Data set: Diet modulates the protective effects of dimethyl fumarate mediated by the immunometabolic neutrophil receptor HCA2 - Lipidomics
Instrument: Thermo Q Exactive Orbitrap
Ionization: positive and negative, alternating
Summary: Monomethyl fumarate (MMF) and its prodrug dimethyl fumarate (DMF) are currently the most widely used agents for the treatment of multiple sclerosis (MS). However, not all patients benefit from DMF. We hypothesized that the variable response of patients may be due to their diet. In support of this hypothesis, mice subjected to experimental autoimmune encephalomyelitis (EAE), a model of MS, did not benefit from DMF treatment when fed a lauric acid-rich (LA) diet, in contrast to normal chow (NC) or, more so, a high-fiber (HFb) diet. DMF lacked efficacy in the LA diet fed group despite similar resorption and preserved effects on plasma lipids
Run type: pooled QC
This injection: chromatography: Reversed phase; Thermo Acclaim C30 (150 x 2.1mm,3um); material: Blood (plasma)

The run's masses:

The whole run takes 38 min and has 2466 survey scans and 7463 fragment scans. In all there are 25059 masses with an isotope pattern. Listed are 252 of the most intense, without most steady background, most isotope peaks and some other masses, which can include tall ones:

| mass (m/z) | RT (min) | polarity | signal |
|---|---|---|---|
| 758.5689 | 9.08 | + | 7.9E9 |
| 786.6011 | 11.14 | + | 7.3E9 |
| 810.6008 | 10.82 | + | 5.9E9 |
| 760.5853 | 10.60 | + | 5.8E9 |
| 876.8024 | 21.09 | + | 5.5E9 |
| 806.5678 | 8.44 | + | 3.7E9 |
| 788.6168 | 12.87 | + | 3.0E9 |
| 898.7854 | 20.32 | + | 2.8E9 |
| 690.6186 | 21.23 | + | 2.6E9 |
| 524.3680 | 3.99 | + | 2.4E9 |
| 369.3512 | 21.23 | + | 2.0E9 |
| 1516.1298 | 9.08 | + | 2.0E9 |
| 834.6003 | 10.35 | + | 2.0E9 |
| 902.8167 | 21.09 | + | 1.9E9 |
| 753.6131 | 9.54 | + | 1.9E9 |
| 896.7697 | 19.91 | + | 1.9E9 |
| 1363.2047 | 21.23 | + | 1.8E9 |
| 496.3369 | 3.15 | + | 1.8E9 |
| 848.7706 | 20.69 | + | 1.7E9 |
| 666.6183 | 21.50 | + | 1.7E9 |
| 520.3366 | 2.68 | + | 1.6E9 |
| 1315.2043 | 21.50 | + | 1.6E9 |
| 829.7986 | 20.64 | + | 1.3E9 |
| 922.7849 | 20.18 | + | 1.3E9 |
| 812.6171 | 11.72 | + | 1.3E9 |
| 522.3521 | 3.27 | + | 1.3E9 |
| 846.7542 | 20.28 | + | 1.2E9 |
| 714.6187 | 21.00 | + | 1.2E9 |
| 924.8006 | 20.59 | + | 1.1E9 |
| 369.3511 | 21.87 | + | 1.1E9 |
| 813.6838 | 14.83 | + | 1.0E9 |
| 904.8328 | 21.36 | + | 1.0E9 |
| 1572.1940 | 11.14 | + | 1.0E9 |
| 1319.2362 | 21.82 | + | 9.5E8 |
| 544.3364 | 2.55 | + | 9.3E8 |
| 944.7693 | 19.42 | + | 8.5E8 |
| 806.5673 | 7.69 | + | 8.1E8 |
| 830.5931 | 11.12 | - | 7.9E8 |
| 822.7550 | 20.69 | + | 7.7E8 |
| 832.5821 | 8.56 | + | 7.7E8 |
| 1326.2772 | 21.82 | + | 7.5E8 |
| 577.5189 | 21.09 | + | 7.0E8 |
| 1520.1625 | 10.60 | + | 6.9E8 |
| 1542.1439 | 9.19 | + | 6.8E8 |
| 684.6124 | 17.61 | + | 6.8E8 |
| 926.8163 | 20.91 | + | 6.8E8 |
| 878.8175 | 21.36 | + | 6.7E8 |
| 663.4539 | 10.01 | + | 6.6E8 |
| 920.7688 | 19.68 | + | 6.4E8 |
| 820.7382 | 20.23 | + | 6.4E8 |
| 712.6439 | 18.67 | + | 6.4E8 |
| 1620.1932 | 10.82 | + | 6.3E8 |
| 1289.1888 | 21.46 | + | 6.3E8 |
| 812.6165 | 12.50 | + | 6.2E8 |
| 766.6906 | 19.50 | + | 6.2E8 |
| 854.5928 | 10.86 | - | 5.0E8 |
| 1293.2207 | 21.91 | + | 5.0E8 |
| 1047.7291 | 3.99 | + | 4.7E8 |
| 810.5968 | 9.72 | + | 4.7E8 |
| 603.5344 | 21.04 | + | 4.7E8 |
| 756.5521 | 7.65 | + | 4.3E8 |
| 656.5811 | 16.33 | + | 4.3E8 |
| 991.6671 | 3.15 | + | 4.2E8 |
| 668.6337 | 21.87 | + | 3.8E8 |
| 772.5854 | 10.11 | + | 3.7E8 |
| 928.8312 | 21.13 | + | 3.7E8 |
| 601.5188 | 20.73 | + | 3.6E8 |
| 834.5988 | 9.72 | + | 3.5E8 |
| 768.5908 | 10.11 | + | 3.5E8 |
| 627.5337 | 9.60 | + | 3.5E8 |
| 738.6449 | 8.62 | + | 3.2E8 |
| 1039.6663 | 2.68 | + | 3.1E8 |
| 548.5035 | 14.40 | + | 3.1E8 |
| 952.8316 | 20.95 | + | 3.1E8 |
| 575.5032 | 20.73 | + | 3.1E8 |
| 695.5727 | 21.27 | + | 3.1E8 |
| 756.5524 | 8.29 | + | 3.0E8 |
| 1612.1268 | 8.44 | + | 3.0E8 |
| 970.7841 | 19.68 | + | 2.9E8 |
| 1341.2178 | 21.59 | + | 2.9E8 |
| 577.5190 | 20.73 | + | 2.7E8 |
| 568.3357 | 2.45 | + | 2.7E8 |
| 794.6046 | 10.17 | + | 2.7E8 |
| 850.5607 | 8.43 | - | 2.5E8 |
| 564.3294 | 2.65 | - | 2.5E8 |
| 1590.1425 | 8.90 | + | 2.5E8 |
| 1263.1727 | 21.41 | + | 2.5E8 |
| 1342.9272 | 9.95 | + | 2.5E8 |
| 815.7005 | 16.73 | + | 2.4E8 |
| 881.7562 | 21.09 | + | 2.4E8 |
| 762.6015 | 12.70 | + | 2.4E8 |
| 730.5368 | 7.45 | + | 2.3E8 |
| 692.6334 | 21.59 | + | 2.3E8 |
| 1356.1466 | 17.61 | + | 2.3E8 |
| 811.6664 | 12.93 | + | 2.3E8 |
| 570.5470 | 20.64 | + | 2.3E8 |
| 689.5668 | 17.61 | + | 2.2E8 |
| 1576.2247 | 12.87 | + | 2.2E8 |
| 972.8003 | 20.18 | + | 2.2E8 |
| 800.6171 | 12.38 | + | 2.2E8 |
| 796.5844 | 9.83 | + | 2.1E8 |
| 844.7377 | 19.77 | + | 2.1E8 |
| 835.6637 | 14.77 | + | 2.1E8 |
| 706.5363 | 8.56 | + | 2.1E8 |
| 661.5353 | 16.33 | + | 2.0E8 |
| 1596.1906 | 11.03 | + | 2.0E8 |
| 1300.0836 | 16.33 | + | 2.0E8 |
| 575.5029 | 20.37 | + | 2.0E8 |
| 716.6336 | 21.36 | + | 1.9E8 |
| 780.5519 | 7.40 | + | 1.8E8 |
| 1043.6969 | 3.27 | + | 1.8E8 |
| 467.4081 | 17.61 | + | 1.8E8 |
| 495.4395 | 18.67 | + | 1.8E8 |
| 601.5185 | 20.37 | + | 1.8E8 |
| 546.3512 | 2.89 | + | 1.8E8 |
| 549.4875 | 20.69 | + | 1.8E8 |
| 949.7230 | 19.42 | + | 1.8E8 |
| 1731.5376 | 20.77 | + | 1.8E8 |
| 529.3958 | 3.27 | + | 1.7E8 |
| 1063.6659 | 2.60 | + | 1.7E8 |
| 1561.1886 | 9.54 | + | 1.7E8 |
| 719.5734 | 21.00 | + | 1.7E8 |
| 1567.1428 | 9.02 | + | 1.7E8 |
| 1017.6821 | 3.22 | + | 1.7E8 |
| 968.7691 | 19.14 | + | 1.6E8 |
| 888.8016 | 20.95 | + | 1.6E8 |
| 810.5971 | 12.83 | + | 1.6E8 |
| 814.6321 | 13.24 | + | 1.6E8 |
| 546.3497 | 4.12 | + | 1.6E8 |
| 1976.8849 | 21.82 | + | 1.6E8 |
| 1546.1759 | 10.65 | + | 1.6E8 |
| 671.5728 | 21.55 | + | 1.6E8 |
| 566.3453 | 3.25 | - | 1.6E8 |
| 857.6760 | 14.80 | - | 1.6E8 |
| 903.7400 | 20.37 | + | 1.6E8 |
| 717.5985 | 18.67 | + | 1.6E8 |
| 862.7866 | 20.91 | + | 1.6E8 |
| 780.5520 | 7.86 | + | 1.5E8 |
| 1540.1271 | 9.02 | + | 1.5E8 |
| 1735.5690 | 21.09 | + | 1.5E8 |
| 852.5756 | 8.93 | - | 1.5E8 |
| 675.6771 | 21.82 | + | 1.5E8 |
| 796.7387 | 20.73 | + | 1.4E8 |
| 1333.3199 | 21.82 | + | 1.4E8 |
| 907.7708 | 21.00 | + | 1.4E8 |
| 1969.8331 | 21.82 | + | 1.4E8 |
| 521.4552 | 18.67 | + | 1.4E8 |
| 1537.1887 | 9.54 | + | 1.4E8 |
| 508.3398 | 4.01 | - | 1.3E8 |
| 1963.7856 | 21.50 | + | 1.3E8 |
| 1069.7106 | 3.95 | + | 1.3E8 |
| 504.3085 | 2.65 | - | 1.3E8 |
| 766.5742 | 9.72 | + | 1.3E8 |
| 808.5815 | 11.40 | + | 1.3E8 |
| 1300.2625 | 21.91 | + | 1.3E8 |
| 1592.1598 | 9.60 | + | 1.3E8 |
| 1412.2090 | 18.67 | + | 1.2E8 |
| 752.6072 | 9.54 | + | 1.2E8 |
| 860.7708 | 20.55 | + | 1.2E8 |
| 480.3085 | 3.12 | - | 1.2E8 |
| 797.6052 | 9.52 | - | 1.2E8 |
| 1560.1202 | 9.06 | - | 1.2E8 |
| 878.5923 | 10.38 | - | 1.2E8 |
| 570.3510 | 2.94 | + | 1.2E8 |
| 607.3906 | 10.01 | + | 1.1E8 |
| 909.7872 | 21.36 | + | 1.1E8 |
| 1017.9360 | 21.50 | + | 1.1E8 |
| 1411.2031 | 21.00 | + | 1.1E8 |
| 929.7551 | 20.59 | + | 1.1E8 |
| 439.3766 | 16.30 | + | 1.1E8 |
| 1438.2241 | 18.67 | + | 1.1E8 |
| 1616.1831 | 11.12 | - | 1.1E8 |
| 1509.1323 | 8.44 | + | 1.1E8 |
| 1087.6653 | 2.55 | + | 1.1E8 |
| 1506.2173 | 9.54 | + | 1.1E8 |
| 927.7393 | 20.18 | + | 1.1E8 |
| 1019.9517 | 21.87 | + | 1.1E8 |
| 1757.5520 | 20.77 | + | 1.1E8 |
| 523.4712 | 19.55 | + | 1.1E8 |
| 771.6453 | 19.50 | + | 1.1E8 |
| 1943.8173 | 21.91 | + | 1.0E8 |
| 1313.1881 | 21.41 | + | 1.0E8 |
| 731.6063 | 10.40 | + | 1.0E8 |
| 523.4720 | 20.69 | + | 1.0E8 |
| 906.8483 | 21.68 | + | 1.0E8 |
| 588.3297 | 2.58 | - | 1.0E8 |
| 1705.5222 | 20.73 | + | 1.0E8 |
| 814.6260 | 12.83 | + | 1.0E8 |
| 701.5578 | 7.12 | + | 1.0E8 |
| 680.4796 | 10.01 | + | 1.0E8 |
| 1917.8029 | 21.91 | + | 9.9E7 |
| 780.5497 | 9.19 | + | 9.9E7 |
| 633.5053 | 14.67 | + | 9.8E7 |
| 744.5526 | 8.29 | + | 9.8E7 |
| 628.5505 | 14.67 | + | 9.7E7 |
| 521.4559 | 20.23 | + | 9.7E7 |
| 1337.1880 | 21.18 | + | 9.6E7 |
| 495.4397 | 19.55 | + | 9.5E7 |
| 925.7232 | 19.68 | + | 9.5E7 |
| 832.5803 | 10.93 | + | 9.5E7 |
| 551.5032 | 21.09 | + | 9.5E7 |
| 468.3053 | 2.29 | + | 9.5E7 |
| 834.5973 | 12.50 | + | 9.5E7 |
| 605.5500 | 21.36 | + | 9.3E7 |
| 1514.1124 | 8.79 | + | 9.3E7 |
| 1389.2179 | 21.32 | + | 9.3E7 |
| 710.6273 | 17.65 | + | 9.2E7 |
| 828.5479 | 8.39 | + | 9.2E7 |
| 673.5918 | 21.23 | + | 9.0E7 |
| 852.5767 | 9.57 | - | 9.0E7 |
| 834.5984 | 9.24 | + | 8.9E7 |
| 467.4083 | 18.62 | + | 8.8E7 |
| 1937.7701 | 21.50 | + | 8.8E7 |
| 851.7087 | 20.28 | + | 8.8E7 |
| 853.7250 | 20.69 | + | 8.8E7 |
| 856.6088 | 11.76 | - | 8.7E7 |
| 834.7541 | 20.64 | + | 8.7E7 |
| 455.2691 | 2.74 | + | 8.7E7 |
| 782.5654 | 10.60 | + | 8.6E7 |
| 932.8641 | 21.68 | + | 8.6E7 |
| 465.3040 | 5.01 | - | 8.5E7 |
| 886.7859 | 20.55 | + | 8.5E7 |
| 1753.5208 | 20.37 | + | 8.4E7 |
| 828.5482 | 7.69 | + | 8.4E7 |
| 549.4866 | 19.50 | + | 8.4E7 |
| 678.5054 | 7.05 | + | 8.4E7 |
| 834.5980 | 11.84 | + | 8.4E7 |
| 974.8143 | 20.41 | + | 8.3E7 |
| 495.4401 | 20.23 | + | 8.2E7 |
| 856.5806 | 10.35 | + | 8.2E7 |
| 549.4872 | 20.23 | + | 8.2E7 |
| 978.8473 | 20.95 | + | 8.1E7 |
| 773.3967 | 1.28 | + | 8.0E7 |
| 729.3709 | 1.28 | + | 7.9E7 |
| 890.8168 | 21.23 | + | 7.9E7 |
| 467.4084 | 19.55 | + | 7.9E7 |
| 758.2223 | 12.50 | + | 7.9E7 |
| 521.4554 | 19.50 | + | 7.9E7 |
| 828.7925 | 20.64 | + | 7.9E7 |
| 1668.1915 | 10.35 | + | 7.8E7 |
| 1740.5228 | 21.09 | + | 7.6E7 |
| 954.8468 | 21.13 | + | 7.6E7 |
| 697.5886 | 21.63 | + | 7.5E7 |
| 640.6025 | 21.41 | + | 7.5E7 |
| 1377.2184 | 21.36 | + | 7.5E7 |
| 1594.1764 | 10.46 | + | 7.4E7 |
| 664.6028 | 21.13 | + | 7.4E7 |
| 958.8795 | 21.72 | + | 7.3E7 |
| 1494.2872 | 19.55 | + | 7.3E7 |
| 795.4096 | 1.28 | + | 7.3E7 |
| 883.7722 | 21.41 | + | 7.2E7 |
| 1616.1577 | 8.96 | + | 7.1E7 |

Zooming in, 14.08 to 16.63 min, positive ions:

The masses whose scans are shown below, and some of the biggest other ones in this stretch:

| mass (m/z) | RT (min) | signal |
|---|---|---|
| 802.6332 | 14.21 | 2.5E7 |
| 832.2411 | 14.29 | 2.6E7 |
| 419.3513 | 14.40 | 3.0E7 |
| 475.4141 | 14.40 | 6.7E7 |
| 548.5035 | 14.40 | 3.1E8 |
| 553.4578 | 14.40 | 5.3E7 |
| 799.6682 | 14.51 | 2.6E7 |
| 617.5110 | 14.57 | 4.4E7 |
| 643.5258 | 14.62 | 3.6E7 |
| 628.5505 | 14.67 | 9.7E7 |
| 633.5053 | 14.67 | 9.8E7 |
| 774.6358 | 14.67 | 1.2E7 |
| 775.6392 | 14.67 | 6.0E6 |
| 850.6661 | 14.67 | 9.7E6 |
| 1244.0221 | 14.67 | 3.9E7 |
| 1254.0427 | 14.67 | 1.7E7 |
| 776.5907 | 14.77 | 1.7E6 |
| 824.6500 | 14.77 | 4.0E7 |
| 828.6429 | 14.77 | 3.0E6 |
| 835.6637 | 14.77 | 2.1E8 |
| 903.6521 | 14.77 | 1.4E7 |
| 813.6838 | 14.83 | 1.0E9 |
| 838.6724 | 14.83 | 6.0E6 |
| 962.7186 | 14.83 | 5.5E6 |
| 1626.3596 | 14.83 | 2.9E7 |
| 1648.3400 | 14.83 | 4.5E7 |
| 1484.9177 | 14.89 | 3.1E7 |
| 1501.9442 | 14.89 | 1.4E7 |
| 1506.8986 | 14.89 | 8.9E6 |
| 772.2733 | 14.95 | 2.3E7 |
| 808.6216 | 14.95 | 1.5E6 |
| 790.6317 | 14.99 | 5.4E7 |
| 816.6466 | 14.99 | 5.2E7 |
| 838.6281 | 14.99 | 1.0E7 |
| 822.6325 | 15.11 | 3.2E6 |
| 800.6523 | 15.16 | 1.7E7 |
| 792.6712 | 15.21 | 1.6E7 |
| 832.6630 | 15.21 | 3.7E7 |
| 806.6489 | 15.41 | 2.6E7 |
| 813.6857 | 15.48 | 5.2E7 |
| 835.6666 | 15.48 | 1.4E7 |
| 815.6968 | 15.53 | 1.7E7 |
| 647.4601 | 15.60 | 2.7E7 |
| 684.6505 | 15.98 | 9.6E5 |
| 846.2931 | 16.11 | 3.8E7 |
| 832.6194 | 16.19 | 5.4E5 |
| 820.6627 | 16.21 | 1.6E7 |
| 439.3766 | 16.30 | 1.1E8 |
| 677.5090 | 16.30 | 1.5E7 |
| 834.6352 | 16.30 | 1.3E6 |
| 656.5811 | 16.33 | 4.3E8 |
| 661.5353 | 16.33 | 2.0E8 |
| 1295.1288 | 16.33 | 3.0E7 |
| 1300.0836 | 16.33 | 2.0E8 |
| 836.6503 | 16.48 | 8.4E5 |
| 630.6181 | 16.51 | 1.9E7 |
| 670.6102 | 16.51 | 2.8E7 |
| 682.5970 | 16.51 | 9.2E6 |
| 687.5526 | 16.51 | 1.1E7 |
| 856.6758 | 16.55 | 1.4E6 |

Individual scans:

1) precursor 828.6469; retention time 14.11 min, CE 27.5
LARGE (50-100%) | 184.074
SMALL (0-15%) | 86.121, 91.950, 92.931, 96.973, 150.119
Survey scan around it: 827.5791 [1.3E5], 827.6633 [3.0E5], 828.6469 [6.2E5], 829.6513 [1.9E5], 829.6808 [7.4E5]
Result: Tentative composition C47H91NO8P+. Class: Glycerophospholipids.
Fragment ions:
184.074 C5H15NO4P+

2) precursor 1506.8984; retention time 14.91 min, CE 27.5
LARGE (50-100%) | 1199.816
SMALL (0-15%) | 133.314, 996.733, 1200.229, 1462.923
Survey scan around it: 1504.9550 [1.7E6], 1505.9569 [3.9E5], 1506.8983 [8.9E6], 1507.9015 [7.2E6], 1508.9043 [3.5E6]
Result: [M+Na]+ of C73H133N3O27; a weak lead is CCCCCCCCCCCCCC=CC(O)C(COC1OC(CO)C(OC2OC(CO)C(OC3OC(CO)C(O)C(O)C3NC(C)=O)C(OC3(C(=O)O)CC(O)C(NC(=O)CO)C(C(O)C(O)CO)O3)C2O)C(O)C1O)NC(=O)CCCCCCCCCCCCCCCCCCCCCCC or something close to it.
Structure candidates for C73H133N3O27 [M+Na]+, most likely first:
CCCCCCCCCCCCCC=CC(O)C(COC1OC(CO)C(OC2OC(CO)C(OC3OC(CO)C(O)C(O)C3NC(C)=O)C(OC3(C(=O)O)CC(O)C(NC(=O)CO)C(C(O)C(O)CO)O3)C2O)C(O)C1O)NC(=O)CCCCCCCCCCCCCCCCCCCCCCC, p=0.21
other, p=0.79
Fragment ions:
1462.923 C72H133N3NaO25+ (loss of CO2)

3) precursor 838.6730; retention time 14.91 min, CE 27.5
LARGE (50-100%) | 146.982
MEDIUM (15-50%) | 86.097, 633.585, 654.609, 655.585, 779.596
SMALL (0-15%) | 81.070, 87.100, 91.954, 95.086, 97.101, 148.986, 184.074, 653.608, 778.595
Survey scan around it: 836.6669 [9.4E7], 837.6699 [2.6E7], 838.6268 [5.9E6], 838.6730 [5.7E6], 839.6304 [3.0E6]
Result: Tentative composition C46H94N3NaO6P+. This ion alone may not settle the call. The spectrum may be mixed.
Fragment ions:
86.097 C5H12N+
146.982 C2H5NaO4P+

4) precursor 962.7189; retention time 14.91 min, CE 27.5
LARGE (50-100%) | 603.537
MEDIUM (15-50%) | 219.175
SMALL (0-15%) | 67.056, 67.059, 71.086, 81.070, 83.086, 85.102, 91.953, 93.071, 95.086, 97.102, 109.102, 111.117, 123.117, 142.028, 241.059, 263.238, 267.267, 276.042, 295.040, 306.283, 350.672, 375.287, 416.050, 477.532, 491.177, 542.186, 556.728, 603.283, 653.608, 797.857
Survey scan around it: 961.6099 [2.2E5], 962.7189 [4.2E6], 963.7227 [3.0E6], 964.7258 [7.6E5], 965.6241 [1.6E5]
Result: Small ions: 95.086 C7H11+, 81.070 C6H9+.

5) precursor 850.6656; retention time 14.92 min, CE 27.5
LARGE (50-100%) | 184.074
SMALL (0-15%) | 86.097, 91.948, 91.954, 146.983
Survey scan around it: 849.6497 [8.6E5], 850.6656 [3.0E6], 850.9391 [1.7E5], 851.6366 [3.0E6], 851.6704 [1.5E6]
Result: Likely the lipid PC O-42:5 (C50H92NO7P, [M+H]+).
Fragment ions:
86.097 C5H12N+
184.074 C5H15NO4P+

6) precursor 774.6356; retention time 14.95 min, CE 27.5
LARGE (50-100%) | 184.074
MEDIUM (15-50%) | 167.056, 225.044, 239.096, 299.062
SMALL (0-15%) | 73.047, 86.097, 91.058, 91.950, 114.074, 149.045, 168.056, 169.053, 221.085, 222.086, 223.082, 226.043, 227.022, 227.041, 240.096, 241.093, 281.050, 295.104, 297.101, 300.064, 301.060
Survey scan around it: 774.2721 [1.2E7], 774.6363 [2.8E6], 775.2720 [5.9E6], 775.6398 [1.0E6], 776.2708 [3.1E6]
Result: [M+H]+ of PC O-36:1, C44H88NO7P. The spectrum may be mixed.

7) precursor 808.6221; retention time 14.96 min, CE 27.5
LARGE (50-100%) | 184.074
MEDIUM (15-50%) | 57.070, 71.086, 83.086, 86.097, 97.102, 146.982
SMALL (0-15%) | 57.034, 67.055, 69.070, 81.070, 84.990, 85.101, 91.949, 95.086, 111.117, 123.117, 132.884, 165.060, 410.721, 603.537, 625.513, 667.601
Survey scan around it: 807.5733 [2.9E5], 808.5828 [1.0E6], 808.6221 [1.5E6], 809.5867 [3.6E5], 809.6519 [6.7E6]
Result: Tentative composition C47H87NO7P+. The call may need more than this one scan.
Fragment ions:
57.034 C3H5O+
57.070 C4H9+
69.070 C5H9+
71.086 C5H11+
81.070 C6H9+
83.086 C6H11+
85.101 C6H13+
86.097 C5H12N+
95.086 C7H11+
97.102 C7H13+
111.117 C8H15+
123.117 C9H15+
184.074 C5H15NO4P+
603.537 C39H71O4+
625.513 C40H67NO4+•
667.601 C45H79O3+

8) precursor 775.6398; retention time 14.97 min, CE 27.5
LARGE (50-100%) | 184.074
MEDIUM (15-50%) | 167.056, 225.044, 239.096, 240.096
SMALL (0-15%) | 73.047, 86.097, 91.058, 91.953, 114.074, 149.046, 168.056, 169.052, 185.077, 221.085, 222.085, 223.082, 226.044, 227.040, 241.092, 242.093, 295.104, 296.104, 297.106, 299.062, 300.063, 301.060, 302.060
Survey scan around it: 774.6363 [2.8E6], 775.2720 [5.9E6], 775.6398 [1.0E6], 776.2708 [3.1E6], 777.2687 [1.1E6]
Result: Composition C44H89NO7P+; not identified further. The selected precursor is its M+1 isotope peak. The spectrum may be mixed.

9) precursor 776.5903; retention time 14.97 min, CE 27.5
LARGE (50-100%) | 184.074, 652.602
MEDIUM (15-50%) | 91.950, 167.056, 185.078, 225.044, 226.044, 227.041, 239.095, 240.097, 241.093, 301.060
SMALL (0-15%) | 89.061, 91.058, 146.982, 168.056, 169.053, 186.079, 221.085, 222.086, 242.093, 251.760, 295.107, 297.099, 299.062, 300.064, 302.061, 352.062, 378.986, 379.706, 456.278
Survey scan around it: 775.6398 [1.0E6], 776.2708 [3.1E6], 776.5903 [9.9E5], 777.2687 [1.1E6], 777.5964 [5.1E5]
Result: Tentative composition C44H84NNaO6P+. This ion alone may not settle the call. The spectrum may be mixed.

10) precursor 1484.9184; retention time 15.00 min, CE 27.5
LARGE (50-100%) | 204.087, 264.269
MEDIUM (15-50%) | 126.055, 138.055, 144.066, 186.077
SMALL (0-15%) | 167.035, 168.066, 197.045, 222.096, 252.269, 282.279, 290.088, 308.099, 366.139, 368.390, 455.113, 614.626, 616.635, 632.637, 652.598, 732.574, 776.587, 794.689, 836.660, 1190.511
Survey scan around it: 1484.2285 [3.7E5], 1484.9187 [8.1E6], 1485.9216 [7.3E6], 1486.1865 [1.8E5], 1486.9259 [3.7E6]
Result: Comes out with scan 2, and together they fit one molecule, C73H133N3O27, as [M+Na]+ there and [M+H]+ here. [M+H]+ of C73H133N3O27; a weak lead is CCCCCCCCCCCCCC=CC(O)C(COC1OC(CO)C(OC2OC(CO)C(OC3OC(CO)C(O)C(O)C3NC(C)=O)C(OC3(C(=O)O)CC(O)C(NC(=O)CO)C(C(O)C(O)CO)O3)C2O)C(O)C1O)NC(=O)CCCCCCCCCCCCCCCCCCCCCCC or something close to it. Class: Sphingolipids.
Fragment ions:
126.055 C6H8NO2+
138.055 C7H8NO2+
144.066 C6H10NO3+
168.066 C8H10NO3+
186.077 C8H12NO4+
204.087 C8H14NO5+
252.269 C17H34N+
264.269 C18H34N+
282.279 C18H36NO+
290.088 C11H16NO8+

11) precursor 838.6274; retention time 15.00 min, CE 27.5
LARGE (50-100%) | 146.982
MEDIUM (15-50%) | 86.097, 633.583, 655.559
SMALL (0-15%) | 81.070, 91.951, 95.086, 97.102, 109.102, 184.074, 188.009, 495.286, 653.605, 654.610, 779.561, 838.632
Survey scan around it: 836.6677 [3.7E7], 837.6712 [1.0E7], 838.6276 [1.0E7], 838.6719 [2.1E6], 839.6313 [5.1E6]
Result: Composition C46H90NNaO8P+; not identified further. Class: Glycerophospholipids. This ion alone may not settle the call.
Fragment ions:
86.097 C5H12N+
146.982 C2H5NaO4P+
779.561 C43H81NaO8P+ (loss of C3H9N)
838.632 C46H90NNaO8P+ precursor

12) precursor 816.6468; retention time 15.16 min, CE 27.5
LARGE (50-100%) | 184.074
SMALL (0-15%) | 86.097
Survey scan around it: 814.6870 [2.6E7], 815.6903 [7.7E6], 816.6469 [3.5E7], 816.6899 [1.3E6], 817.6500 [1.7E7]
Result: C46H91NO8P+; most likely C46H90NO8P as [M+H]+. No structure assigned. Class: Glycerophospholipids.
Fragment ions:
184.074 C5H15NO4P+

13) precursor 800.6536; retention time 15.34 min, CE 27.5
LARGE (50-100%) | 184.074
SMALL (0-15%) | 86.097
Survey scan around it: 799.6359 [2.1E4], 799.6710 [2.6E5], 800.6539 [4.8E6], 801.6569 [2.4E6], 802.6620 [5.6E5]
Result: Level 3: PC O-38:2 | C46H90NO7P | [M+H]+.
Fragment ions:
184.074 C5H15NO4P+

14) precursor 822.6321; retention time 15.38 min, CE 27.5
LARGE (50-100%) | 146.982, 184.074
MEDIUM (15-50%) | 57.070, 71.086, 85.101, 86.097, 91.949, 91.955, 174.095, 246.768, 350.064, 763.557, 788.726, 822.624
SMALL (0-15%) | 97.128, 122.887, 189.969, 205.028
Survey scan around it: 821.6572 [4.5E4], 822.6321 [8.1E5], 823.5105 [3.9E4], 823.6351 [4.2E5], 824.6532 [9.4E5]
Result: Comes out with scan 13, and together they fit one molecule, C46H90NO7P, as [M+H]+ there and [M+Na]+ here. That would make the ion C46H90NNaO7P+.
Fragment ions:
57.070 C4H9+
71.086 C5H11+
85.101 C6H13+
86.097 C5H12N+
146.982 C2H5NaO4P+

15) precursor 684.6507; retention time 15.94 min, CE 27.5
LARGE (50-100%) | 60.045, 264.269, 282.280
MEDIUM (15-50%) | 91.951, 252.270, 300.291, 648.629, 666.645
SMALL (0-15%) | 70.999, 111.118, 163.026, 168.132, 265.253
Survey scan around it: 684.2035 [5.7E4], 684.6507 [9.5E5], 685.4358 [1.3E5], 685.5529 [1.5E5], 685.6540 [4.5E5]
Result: Composition C42H86NO5+; not identified further. Class: Sphingolipids.
Fragment ions:
60.045 C2H6NO+
111.118 C8H15+
252.270 C17H34N+
264.269 C18H34N+
265.253 C18H33O+
282.280 C18H36NO+
300.291 C18H38NO2+
648.629 C42H82NO3+ (loss of 2 H2O)
666.645 C42H84NO4+ (loss of H2O)

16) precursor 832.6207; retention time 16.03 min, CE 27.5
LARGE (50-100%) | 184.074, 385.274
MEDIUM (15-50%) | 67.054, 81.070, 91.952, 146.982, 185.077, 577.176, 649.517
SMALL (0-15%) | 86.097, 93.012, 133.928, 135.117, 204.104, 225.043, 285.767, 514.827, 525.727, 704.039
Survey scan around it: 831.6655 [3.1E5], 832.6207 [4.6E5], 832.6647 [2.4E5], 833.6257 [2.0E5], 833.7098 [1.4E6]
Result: C49H87NO7P+; most likely C49H86NO7P as [M+H]+. No structure assigned. Class: Glycerophospholipids.
Fragment ions:
67.054 C5H7+
81.070 C6H9+
86.097 C5H12N+
135.117 C10H15+
184.074 C5H15NO4P+
225.043 C13H7NO3+•

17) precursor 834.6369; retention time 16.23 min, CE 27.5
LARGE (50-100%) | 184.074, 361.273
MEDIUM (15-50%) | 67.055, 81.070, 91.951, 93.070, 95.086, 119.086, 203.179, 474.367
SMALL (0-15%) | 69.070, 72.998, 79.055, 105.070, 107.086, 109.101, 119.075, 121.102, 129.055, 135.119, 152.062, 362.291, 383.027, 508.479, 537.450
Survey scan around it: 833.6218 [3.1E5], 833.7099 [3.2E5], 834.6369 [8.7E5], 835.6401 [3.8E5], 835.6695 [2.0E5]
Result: Composition C49H89NO7P+; not identified further. Class: Glycerophospholipids.
Fragment ions:
67.055 C5H7+
69.070 C5H9+
79.055 C6H7+
81.070 C6H9+
93.070 C7H9+
95.086 C7H11+
105.070 C8H9+
107.086 C8H11+
109.101 C8H13+
119.086 C9H11+
121.102 C9H13+
129.055 C6H9O3+
184.074 C5H15NO4P+
203.179 C15H23+
361.273 C23H37O3+

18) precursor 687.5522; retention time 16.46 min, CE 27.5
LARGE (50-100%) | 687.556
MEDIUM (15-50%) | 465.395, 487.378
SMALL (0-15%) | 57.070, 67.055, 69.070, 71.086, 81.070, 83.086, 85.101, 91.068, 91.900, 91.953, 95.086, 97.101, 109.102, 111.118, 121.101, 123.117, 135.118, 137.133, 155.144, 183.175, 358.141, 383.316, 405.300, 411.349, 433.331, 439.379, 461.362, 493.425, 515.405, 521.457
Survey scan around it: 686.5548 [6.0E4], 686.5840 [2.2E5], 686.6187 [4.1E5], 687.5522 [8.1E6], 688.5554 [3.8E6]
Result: C41H76NaO6+; most likely C41H76O6 as [M+Na]+. No structure assigned. Class: Glycerolipids.
Fragment ions:
57.070 C4H9+
67.055 C5H7+
69.070 C5H9+
71.086 C5H11+
81.070 C6H9+
83.086 C6H11+
85.101 C6H13+
95.086 C7H11+
97.101 C7H13+
109.102 C8H13+
111.118 C8H15+
121.101 C9H13+
123.117 C9H15+
135.118 C10H15+
137.133 C10H17+
155.144 C10H19O+
183.175 C12H23O+
411.349 C25H47O4+
487.378 C29H52NaO4+
515.405 C31H56NaO4+
687.556 C41H76NaO6+ precursor

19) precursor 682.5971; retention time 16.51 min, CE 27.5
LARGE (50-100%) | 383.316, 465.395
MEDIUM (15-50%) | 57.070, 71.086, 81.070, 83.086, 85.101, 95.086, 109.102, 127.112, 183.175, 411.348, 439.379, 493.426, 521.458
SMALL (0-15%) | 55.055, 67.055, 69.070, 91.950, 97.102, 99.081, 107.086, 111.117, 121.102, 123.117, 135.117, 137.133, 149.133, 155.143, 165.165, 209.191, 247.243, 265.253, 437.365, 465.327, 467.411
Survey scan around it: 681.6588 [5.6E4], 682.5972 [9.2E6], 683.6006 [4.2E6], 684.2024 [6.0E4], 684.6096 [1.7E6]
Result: Comes out with scan 18, and together they fit one molecule, C41H76O6, as [M+Na]+ there and [M+NH4]+ here. [M+NH4]+ of TG 38:1, C41H76O6 (rule-based lipid annotation).
Fragment ions:
57.070 C4H9+
67.055 C5H7+
69.070 C5H9+
71.086 C5H11+
81.070 C6H9+
83.086 C6H11+
85.101 C6H13+
95.086 C7H11+
97.102 C7H13+
109.102 C8H13+
111.117 C8H15+
121.102 C9H13+
123.117 C9H15+
127.112 C8H15O+
135.117 C10H15+
137.133 C10H17+
149.133 C11H17+
155.143 C10H19O+
183.175 C12H23O+
209.191 C14H25O+
265.253 C18H33O+
383.316 C23H43O4+
411.348 C25H47O4+
437.365 C27H49O4+
439.379 C27H51O4+
465.395 C29H53O4+
467.411 C29H55O4+
493.426 C31H57O4+
521.458 C33H61O4+

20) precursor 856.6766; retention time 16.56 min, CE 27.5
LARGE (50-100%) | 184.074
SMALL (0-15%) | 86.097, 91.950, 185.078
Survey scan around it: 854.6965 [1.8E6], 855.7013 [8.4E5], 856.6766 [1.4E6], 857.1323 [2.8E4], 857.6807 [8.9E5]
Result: Composition C49H95NO8P+; not identified further. Class: Glycerophospholipids.
Fragment ions:
184.074 C5H15NO4P+

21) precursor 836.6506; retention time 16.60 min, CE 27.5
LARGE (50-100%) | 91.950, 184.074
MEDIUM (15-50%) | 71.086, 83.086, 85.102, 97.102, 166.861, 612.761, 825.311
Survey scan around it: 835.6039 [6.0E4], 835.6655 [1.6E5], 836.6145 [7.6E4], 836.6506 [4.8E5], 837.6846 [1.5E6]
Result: Formula only (level 4): ion C49H91NO7P+; adduct uncertain.
Fragment ions:
71.086 C5H11+
83.086 C6H11+
85.102 C6H13+
97.102 C7H13+
184.074 C5H15NO4P+

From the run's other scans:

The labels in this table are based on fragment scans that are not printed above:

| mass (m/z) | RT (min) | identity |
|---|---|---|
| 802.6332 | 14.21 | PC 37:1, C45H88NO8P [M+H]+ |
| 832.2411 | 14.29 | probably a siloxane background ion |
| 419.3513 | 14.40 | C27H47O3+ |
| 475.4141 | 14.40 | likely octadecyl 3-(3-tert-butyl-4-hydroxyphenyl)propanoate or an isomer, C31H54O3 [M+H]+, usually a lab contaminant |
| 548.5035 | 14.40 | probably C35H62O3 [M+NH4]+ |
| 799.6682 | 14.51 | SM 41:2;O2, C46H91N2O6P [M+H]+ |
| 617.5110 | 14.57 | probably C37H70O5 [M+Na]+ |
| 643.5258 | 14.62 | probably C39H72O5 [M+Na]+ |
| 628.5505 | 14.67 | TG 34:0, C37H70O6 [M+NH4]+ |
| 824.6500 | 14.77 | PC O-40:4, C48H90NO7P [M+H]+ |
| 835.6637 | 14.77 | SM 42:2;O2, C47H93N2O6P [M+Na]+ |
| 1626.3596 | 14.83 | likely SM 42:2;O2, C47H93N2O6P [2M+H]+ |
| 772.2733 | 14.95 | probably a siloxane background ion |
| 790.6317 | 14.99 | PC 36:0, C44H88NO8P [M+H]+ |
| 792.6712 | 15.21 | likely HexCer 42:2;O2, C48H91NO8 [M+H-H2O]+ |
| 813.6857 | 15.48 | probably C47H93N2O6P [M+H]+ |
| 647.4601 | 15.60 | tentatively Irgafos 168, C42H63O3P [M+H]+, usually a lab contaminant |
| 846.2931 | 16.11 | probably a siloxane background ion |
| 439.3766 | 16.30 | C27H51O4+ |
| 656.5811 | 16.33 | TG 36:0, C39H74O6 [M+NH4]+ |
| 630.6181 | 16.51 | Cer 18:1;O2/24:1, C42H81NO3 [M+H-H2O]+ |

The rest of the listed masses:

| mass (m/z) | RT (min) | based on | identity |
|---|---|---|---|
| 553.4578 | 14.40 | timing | probably [M+Na]+ of the molecule that gives 548.5035 (C35H62O3) |
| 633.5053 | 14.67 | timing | probably [M+Na]+ of the molecule that gives 628.5505 (TG 34:0) |
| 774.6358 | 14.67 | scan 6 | likely PC O-36:1, C44H88NO7P [M+H]+ (the spectrum may be mixed) |
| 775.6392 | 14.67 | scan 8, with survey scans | probably an isotope peak of 774.6358 |
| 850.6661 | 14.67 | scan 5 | likely PC O-42:5, C50H92NO7P [M+H]+ |
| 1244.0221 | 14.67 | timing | probably [2M+Na]+ of the molecule that gives 628.5505 (TG 34:0) |
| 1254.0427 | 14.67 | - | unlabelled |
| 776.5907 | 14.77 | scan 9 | tentatively C44H84NNaO6P+ (the spectrum may be mixed) |
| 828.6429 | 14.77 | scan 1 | tentatively C47H91NO8P+ |
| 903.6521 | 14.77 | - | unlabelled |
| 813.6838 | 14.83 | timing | probably [M+H]+ of the molecule that gives 835.6637 (SM 42:2;O2) |
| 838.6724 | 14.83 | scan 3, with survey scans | probably an isotope peak of 835.6637, and not the ion that its scan alone suggests |
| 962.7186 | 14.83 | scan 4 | unlabelled |
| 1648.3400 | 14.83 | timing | probably [2M+Na]+ of the molecule that gives 835.6637 (SM 42:2;O2) |
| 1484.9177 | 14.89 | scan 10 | tentatively CCCCCCCCCCCCCC=CC(O)C(COC1OC(CO)C(OC2OC(CO)C(OC3OC(CO)C(O)C(O)C3NC(C)=O)C(OC3(C(=O)O)CC(O)C(NC(=O)CO)C(C(O)C(O)CO)O3)C2O)C(O)C1O)NC(=O)CCCCCCCCCCCCCCCCCCCCCCC or an isomer, C73H133N3O27 [M+H]+ |
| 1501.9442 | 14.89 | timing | probably [M+NH4]+ of the molecule that gives 1484.9177 (C73H133N3O27) |
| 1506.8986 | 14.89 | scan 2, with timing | probably [M+Na]+ of the molecule that gives 1484.9177 (C73H133N3O27) |
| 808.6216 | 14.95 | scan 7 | tentatively C47H87NO7P+ |
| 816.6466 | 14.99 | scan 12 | probably C46H90NO8P [M+H]+ |
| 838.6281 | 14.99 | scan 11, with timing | probably [M+Na]+ of the molecule that gives 816.6466 (C46H90NO8P) |
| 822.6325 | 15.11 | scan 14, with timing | probably [M+Na]+ of the molecule that gives 800.6523 (PC O-38:2) |
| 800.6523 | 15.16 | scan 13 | PC O-38:2, C46H90NO7P [M+H]+ |
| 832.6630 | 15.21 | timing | probably [M+Na]+ of the molecule that gives 792.6712 (likely HexCer 42:2;O2) |
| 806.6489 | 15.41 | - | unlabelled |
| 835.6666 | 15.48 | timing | probably [M+Na]+ of the molecule that gives 813.6857 (C47H93N2O6P) |
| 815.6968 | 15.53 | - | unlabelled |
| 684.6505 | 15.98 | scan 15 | C42H86NO5+ |
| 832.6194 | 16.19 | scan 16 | probably C49H86NO7P [M+H]+ |
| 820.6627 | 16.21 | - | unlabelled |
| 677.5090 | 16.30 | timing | probably [M+K]+ of the molecule that gives 656.5811 (TG 36:0) |
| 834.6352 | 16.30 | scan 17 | C49H89NO7P+ |
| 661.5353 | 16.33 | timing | probably [M+Na]+ of the molecule that gives 656.5811 (TG 36:0) |
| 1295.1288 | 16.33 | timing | probably [2M+NH4]+ of the molecule that gives 656.5811 (TG 36:0) |
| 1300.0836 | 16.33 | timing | probably [2M+Na]+ of the molecule that gives 656.5811 (TG 36:0) |
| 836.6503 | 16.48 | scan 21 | C49H91NO7P+ |
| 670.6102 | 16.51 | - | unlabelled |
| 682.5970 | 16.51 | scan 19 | TG 38:1, C41H76O6 [M+NH4]+ |
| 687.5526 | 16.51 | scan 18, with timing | probably [M+Na]+ of the molecule that gives 682.5970 (TG 38:1) |
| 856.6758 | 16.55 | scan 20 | C49H95NO8P+ |

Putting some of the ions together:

- At 14.40 min, 2 masses probably come from one molecule, C35H62O3: 548.5035 [M+NH4]+ and 553.4578 [M+Na]+.
- At 14.67 min, 3 masses probably come from one molecule, TG 34:0 (C37H70O6): 628.5505 [M+NH4]+, 633.5053 [M+Na]+ and 1244.0221 [2M+Na]+.
- At 14.77 min, 3 masses probably come from one molecule, SM 42:2;O2 (C47H93N2O6P): 835.6637 [M+Na]+, 813.6838 [M+H]+ and 1648.3400 [2M+Na]+.
- At 14.89 min, 3 masses probably come from one molecule, tentatively CCCCCCCCCCCCCC=CC(O)C(COC1OC(CO)C(OC2OC(CO)C(OC3OC(CO)C(O)C(O)C3NC(C)=O)C(OC3(C(=O)O)CC(O)C(NC(=O)CO)C(C(O)C(O)CO)O3)C2O)C(O)C1O)NC(=O)CCCCCCCCCCCCCCCCCCCCCCC or an isomer (C73H133N3O27): 1484.9177 [M+H]+, 1506.8986 [M+Na]+ and 1501.9442 [M+NH4]+.
- At 14.99 min, 2 masses probably come from one molecule, C46H90NO8P: 816.6466 [M+H]+ and 838.6281 [M+Na]+.
- At 15.16 min, 2 masses probably come from one molecule, PC O-38:2 (C46H90NO7P): 800.6523 [M+H]+ and 822.6325 [M+Na]+.
- At 15.21 min, 2 masses probably come from one molecule, likely HexCer 42:2;O2 (C48H91NO8): 792.6712 [M+H-H2O]+ and 832.6630 [M+Na]+.
- At 15.48 min, 2 masses probably come from one molecule, C47H93N2O6P: 813.6857 [M+H]+ and 835.6666 [M+Na]+.
- At 16.33 min, 5 masses probably come from one molecule, TG 36:0 (C39H74O6): 656.5811 [M+NH4]+, 661.5353 [M+Na]+, 677.5090 [M+K]+, 1300.0836 [2M+Na]+ and 1295.1288 [2M+NH4]+.
- At 16.51 min, 2 masses probably come from one molecule, TG 38:1 (C41H76O6): 682.5970 [M+NH4]+ and 687.5526 [M+Na]+.